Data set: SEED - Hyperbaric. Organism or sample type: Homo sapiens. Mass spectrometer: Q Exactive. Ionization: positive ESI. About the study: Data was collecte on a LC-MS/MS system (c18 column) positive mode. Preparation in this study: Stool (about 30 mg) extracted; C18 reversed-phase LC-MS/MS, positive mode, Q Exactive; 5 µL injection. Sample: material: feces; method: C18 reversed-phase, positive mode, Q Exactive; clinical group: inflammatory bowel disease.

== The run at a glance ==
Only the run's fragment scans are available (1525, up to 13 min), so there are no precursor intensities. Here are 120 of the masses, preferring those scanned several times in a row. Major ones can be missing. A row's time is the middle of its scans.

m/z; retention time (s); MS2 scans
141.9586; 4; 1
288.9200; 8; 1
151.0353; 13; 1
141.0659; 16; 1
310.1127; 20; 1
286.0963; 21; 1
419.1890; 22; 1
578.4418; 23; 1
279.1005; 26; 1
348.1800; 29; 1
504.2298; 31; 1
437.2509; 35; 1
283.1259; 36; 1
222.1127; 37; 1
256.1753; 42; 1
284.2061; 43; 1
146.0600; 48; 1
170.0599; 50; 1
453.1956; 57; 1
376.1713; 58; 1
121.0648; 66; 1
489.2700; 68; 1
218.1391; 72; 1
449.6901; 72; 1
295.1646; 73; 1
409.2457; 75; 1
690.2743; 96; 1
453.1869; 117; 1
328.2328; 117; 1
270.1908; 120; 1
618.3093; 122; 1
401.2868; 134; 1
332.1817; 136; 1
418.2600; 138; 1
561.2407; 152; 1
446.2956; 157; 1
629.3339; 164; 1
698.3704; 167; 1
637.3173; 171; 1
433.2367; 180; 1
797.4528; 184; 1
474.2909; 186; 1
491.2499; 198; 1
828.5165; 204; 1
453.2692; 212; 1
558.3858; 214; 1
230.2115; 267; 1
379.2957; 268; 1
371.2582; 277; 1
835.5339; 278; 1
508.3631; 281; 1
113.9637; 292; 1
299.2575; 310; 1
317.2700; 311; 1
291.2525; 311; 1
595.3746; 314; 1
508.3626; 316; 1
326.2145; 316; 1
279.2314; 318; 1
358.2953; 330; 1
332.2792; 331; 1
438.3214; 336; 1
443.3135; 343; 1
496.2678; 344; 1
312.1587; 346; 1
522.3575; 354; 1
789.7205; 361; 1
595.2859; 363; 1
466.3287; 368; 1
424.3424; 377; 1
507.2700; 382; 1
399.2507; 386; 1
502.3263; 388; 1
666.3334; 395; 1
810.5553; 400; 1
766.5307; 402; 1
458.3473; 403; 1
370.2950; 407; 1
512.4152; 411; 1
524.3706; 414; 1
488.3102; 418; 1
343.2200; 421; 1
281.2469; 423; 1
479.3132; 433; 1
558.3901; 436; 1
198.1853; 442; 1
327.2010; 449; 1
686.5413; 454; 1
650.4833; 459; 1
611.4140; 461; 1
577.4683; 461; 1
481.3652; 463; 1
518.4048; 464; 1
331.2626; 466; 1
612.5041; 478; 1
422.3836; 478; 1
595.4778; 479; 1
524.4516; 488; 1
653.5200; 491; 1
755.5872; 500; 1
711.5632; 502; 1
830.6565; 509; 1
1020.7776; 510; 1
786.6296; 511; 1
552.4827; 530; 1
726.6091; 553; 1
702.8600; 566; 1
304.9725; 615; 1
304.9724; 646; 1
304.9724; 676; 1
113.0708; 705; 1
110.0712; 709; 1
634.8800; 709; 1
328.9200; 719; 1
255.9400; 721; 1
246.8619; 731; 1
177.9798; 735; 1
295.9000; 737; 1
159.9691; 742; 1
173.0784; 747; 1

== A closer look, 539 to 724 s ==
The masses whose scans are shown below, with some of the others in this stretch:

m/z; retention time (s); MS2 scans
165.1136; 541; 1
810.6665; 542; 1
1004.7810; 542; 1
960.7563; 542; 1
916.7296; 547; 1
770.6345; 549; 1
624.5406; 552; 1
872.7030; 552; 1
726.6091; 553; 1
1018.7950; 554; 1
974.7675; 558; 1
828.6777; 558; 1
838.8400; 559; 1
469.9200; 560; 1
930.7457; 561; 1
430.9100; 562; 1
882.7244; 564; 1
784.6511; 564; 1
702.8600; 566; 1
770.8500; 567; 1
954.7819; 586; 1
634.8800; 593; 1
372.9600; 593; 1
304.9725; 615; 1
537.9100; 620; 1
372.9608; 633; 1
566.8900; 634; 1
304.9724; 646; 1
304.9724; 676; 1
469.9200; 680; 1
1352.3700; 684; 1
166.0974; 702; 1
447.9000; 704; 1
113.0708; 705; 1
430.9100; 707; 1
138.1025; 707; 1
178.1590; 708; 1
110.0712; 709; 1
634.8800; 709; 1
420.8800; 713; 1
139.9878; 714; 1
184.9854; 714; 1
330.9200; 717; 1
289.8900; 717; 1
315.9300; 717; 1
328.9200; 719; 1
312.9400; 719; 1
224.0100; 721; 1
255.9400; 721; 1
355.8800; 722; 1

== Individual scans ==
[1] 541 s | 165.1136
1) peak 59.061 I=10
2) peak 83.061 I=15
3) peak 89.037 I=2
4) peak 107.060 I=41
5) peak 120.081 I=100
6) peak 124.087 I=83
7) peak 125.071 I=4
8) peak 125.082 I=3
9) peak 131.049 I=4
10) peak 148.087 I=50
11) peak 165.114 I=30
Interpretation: Ion formula C8H13N4+; adduct and structure open.
Peak formulas, by exact mass:
- 59.061 C2H7N2+
- 83.061 C4H7N2+ (loss of C4H6N2)
- 107.060 C6H7N2+ (loss of C2H6N2)
- 124.087 C6H10N3+ (loss of C2H3N)
- 148.087 C8H10N3+ (loss of NH3)
- 165.114 precursor

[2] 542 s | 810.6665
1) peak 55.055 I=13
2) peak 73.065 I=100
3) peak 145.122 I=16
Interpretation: Small ions: 145.122 C8H17O2+, 73.065 C4H9O+, 55.055 C4H7+.

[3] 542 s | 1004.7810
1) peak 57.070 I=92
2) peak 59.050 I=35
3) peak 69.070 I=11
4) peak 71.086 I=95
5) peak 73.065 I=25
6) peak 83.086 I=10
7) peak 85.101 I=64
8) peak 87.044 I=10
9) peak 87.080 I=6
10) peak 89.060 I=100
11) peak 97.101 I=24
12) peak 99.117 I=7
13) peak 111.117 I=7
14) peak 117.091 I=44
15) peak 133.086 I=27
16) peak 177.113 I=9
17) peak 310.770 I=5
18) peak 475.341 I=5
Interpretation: Small ions: 133.086 C6H13O3+, 117.091 C6H13O2+, 111.117 C8H15+, 99.117 C7H15+, 97.101 C7H13+, 89.060 C4H9O2+, 87.080 C5H11O+, 87.044 C4H7O2+, 85.101 C6H13+, 83.086 C6H11+, 73.065 C4H9O+, 71.086 C5H11+, 69.070 C5H9+, 59.050 C3H7O+, 57.070 C4H9+.

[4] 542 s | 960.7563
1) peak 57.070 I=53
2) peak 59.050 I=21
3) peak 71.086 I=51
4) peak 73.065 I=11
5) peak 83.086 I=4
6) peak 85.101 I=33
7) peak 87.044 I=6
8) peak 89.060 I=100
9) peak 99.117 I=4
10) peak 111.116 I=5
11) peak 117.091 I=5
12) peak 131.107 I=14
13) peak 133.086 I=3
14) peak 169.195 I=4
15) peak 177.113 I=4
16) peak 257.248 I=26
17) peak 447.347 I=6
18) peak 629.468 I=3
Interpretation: C50H106NO15+; most likely C50H102O15 as [M+NH4]+. No structure assigned.
Chance of each structure for C50H102O15 [M+NH4]+:
- CCCCCCCCCCCCCCCCCCCCCCOCCOCCOCCOCCOCCOCCOCCOCCOCCOCCOCCOCCOCCOCCO (in silico) 0.15
- not listed 0.85
Peak formulas, by exact mass:
- 57.070 C4H9+
- 59.050 C3H7O+
- 71.086 C5H11+
- 73.065 C4H9O+
- 85.101 C6H13+
- 87.044 C4H7O2+
- 89.060 C4H9O2+
- 99.117 C7H15+
- 111.116 C8H15+
- 117.091 C6H13O2+
- 131.107 C7H15O2+
- 169.195 C12H25+
- 257.248 C16H33O2+
- 447.347 C28H47O4+

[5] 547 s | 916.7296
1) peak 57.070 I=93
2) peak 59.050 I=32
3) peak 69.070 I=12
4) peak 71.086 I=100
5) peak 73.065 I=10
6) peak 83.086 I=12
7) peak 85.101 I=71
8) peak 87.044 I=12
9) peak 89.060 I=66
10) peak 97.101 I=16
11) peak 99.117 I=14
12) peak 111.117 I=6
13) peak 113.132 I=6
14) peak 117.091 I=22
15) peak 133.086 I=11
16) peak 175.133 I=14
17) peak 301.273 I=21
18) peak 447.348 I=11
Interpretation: Small ions: 133.086 C6H13O3+, 117.091 C6H13O2+, 113.132 C8H17+, 111.117 C8H15+, 99.117 C7H15+, 97.101 C7H13+, 89.060 C4H9O2+, 87.044 C4H7O2+, 85.101 C6H13+, 83.086 C6H11+, 73.065 C4H9O+, 71.086 C5H11+, 69.070 C5H9+, 59.050 C3H7O+, 57.070 C4H9+.

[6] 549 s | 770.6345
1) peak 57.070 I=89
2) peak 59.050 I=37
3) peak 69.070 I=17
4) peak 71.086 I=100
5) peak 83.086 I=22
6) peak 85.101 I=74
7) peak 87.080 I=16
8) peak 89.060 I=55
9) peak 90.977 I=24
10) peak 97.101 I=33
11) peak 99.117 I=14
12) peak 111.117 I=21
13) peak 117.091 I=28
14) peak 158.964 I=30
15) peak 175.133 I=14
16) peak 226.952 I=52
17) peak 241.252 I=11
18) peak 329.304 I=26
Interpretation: C41H88NO11+; most likely C41H84O11 as [M+NH4]+. No structure assigned.
Chance of each structure for C41H84O11 [M+NH4]+:
- CCCCCCCCCCCCCCCOCC(C)OCC(C)OCC(C)OCC(C)OCC(C)OCC(C)OCCOCCOCCOCCO 0.08
- CCCCCCCCCCCCCCOCC(C)OCC(C)OCC(C)OCC(C)OCC(C)OCC(C)OCC(C)OCCOCCOCCO (in silico) 0.03
- not listed 0.89
Peak formulas, by exact mass:
- 57.070 C4H9+
- 59.050 C3H7O+
- 69.070 C5H9+
- 71.086 C5H11+
- 83.086 C6H11+
- 85.101 C6H13+
- 87.080 C5H11O+
- 97.101 C7H13+
- 99.117 C7H15+
- 111.117 C8H15+
- 117.091 C6H13O2+
- 175.133 C9H19O3+
- 241.252 C16H33O+
- 329.304 C20H41O3+

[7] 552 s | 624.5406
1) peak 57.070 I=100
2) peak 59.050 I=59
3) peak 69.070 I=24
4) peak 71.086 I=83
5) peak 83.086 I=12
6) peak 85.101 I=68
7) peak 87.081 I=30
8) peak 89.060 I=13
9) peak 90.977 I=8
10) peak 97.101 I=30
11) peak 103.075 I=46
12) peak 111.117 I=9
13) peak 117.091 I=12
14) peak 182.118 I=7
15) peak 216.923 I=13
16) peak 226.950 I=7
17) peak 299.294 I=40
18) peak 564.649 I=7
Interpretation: Tentative composition C34H74NO8+.
Chance of each structure for C34H70O8 [M+NH4]+:
- CCCCCCCCCCCCCCCOCC(C)OCC(C)OCC(C)OCC(C)OCC(C)OCCOCCO 0.06
- CCCCCCCCCCCCCOCC(C)OCC(C)OCC(C)OCC(C)OCC(C)OCC(C)OCC(C)O (in silico) 0.06
- CCCCCCCCCCCCCCCCOCC(C)OCC(C)OCC(C)OCC(C)OCCOCCOCCO (in silico) 0.05
- not listed 0.83
Peak formulas, by exact mass:
- 57.070 C4H9+
- 59.050 C3H7O+
- 69.070 C5H9+
- 71.086 C5H11+
- 83.086 C6H11+
- 85.101 C6H13+
- 87.081 C5H11O+
- 97.101 C7H13+
- 103.075 C5H11O2+
- 111.117 C8H15+
- 117.091 C6H13O2+
- 182.118 C10H16NO2+
- 299.294 C19H39O2+

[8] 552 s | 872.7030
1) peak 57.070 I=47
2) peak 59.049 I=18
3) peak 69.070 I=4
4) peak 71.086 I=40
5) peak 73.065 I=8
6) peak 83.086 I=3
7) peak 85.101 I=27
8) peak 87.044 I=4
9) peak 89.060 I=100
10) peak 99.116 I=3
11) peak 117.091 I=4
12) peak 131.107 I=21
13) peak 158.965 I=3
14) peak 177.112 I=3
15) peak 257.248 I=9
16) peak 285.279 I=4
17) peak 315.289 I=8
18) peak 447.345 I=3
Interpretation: C46H98NO13+; most likely C46H94O13 as [M+NH4]+. No structure assigned.
Chance of each structure for C46H94O13 [M+NH4]+:
- CCCCCCCCCCCCCCCCCCCCCCOCCOCCOCCOCCOCCOCCOCCOCCOCCOCCOCCOCCO (in silico) 0.06
- CCCCCCCCCCCCCCCCOCC(C)OCC(C)OCC(C)OCC(C)OCC(C)OCC(C)OCCOCCOCCOCCOCCOCCO (in silico) 0.06
- not listed 0.88
Peak formulas, by exact mass:
- 57.070 C4H9+
- 59.049 C3H7O+
- 69.070 C5H9+
- 71.086 C5H11+
- 73.065 C4H9O+
- 85.101 C6H13+
- 131.107 C7H15O2+
- 257.248 C16H33O2+
- 315.289 C19H39O3+

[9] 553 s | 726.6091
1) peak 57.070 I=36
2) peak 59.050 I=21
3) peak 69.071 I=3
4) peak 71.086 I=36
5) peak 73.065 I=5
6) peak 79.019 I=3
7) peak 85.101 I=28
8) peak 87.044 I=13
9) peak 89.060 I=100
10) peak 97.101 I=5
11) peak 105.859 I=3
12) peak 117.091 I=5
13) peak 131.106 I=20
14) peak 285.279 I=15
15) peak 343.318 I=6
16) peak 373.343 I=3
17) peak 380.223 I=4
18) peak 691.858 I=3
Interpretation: C39H84NO10+; most likely C39H80O10 as [M+NH4]+. No structure assigned. Likely class: Organooxygen compounds.
Chance of each structure for C39H80O10 [M+NH4]+:
- CCCCCCCCCCCCOCC(C)OCC(C)OCC(C)OCC(C)OCC(C)OCC(C)OCC(C)OCC(C)OCC(C)O (in silico) 0.13
- CCCCCCCCCCCCOC(C)COC(C)COC(C)COC(C)COC(C)COC(C)COC(C)COC(C)COC(C)CO 0.10
- not listed 0.77
Peak formulas, by exact mass:
- 57.070 C4H9+
- 59.050 C3H7O+
- 71.086 C5H11+
- 73.065 C4H9O+
- 85.101 C6H13+
- 87.044 C4H7O2+
- 97.101 C7H13+
- 117.091 C6H13O2+
- 131.106 C7H15O2+
- 285.279 C18H37O2+

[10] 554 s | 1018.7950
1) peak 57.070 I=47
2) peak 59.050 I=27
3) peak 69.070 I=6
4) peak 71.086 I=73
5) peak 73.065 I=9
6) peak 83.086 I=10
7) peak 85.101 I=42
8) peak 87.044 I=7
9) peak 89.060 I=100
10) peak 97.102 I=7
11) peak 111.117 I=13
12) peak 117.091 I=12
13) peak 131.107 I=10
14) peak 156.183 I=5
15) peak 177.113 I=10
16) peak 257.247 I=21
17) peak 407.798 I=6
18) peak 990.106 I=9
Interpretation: Small ions: 131.107 C7H15O2+, 117.091 C6H13O2+, 111.117 C8H15+, 97.102 C7H13+, 89.060 C4H9O2+, 87.044 C4H7O2+, 85.101 C6H13+, 83.086 C6H11+, 73.065 C4H9O+, 71.086 C5H11+, 69.070 C5H9+, 59.050 C3H7O+, 57.070 C4H9+.

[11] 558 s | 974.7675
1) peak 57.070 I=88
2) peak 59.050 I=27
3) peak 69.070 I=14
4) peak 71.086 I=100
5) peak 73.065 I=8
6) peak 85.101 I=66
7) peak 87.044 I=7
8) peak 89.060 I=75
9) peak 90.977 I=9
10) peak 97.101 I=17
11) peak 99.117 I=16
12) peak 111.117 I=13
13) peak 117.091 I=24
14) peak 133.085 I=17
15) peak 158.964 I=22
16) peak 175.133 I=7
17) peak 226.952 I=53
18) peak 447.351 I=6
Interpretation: Small ions: 117.091 C6H13O2+, 111.117 C8H15+, 99.117 C7H15+, 97.101 C7H13+, 89.060 C4H9O2+, 87.044 C4H7O2+, 85.101 C6H13+, 73.065 C4H9O+, 71.086 C5H11+, 69.070 C5H9+, 59.050 C3H7O+, 57.070 C4H9+.

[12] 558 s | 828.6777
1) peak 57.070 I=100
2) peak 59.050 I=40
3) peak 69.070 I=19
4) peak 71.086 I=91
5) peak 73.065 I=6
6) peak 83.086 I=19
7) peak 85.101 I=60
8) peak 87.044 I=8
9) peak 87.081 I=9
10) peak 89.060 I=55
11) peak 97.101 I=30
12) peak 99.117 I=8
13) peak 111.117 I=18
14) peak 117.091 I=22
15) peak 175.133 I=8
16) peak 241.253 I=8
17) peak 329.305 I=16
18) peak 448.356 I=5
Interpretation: Tentative composition C44H94NO12+.
Chance of each structure for C44H90O12 [M+NH4]+:
- CCCCCCCCCCCCOCCOCCOCCOCCOCCOCCOCCOCCOCCOCCOCCOCCCCCCCCCC 0.13
- CCCCCCCCCCCCCCCCCCOCCOCCOCCOCCOCCOCCOCCOCCOCCOCCOCCOCCCC 0.08
- CCCCCCCCOCCOCCOCCOCCOCCOCCCCCCCCOCCOCCOCCOCCOCCOCCCCCCCC 0.04
- not listed 0.75
Peak formulas, by exact mass:
- 57.070 C4H9+
- 59.050 C3H7O+
- 69.070 C5H9+
- 71.086 C5H11+
- 73.065 C4H9O+
- 83.086 C6H11+
- 85.101 C6H13+
- 87.044 C4H7O2+
- 87.081 C5H11O+
- 97.101 C7H13+
- 99.117 C7H15+
- 111.117 C8H15+
- 117.091 C6H13O2+
- 175.133 C9H19O3+
- 241.253 C16H33O+
- 329.305 C20H41O3+
- 448.356 C31H46NO+

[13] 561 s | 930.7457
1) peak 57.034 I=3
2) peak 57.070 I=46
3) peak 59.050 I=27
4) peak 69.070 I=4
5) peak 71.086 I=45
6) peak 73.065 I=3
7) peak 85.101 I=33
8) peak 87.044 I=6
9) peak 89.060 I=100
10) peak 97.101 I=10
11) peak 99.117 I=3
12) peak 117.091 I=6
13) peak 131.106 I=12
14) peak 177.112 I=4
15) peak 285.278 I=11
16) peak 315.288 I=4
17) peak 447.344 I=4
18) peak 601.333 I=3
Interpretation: Small ions: 97.101 C7H13+, 89.060 C4H9O2+, 87.044 C4H7O2+, 85.101 C6H13+, 71.086 C5H11+, 59.050 C3H7O+, 57.070 C4H9+.

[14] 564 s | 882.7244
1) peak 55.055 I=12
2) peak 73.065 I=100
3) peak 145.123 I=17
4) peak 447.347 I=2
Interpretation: Small ions: 145.123 C8H17O2+, 73.065 C4H9O+, 55.055 C4H7+.

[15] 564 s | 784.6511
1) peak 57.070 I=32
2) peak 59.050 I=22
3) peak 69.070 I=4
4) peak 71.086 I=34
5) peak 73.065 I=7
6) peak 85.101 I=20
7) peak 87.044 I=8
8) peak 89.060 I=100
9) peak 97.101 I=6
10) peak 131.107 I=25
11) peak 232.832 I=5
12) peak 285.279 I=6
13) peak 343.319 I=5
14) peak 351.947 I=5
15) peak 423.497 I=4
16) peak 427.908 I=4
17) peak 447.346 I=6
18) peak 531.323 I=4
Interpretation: C42H90NO11+; most likely C42H86O11 as [M+NH4]+. No structure assigned.
Peak formulas, by exact mass:
- 57.070 C4H9+
- 59.050 C3H7O+
- 69.070 C5H9+
- 71.086 C5H11+
- 73.065 C4H9O+
- 85.101 C6H13+
- 87.044 C4H7O2+
- 97.101 C7H13+
- 131.107 C7H15O2+
- 285.279 C18H37O2+
- 343.319 C21H43O3+

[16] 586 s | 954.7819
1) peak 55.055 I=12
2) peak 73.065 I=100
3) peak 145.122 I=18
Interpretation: Small ions: 145.122 C8H17O2+, 73.065 C4H9O+, 55.055 C4H7+.

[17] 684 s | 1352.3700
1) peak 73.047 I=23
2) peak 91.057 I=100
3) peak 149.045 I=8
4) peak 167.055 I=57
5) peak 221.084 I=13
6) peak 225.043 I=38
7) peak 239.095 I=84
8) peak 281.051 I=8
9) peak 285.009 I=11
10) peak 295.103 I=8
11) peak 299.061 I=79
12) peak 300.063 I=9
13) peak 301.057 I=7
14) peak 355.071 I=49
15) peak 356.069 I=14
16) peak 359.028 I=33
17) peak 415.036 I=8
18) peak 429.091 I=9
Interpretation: Reads as siloxane background ion.

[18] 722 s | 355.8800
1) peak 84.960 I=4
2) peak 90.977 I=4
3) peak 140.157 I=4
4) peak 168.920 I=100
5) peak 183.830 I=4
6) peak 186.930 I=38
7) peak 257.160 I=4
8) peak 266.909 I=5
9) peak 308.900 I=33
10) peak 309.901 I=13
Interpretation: Reads as inorganic or metal-containing ion.

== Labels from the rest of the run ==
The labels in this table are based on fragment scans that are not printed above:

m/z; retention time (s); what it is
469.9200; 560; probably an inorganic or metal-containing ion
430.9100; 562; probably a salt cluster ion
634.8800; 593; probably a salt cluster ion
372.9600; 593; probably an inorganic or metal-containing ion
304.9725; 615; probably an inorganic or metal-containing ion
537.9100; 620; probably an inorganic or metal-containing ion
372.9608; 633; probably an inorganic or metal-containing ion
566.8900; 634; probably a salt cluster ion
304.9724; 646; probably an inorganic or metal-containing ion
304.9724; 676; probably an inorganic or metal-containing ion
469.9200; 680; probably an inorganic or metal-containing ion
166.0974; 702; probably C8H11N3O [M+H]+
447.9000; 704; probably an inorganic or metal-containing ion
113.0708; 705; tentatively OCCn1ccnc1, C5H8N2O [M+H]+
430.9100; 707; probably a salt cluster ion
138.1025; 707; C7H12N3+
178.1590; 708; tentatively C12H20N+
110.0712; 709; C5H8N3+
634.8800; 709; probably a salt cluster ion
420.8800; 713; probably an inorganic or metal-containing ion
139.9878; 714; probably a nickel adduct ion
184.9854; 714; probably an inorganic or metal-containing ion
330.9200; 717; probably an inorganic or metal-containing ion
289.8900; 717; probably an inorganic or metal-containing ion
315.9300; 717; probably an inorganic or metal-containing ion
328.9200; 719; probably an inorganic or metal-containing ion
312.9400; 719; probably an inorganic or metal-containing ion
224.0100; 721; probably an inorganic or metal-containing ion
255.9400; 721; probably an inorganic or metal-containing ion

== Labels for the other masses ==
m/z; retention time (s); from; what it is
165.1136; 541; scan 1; C8H13N4+
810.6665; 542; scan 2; unassigned
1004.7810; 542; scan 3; unassigned
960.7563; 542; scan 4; probably C50H102O15 [M+NH4]+
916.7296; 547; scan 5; unassigned
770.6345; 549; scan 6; probably C41H84O11 [M+NH4]+, in a PEG-type series, so probably a contaminant
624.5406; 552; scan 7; tentatively C34H74NO8+, in a PEG-type series, so probably a contaminant
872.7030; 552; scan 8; probably C46H94O13 [M+NH4]+
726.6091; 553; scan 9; probably C39H80O10 [M+NH4]+, in a PEG-type series, so probably a contaminant
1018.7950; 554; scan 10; unassigned
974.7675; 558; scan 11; unassigned
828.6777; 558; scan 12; tentatively C44H94NO12+
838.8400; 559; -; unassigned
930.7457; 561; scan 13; unassigned
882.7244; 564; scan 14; unassigned
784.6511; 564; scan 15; probably C42H86O11 [M+NH4]+
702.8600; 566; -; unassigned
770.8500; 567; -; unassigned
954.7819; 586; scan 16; unassigned
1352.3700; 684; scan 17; probably a siloxane background ion
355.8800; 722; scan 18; probably an inorganic or metal-containing ion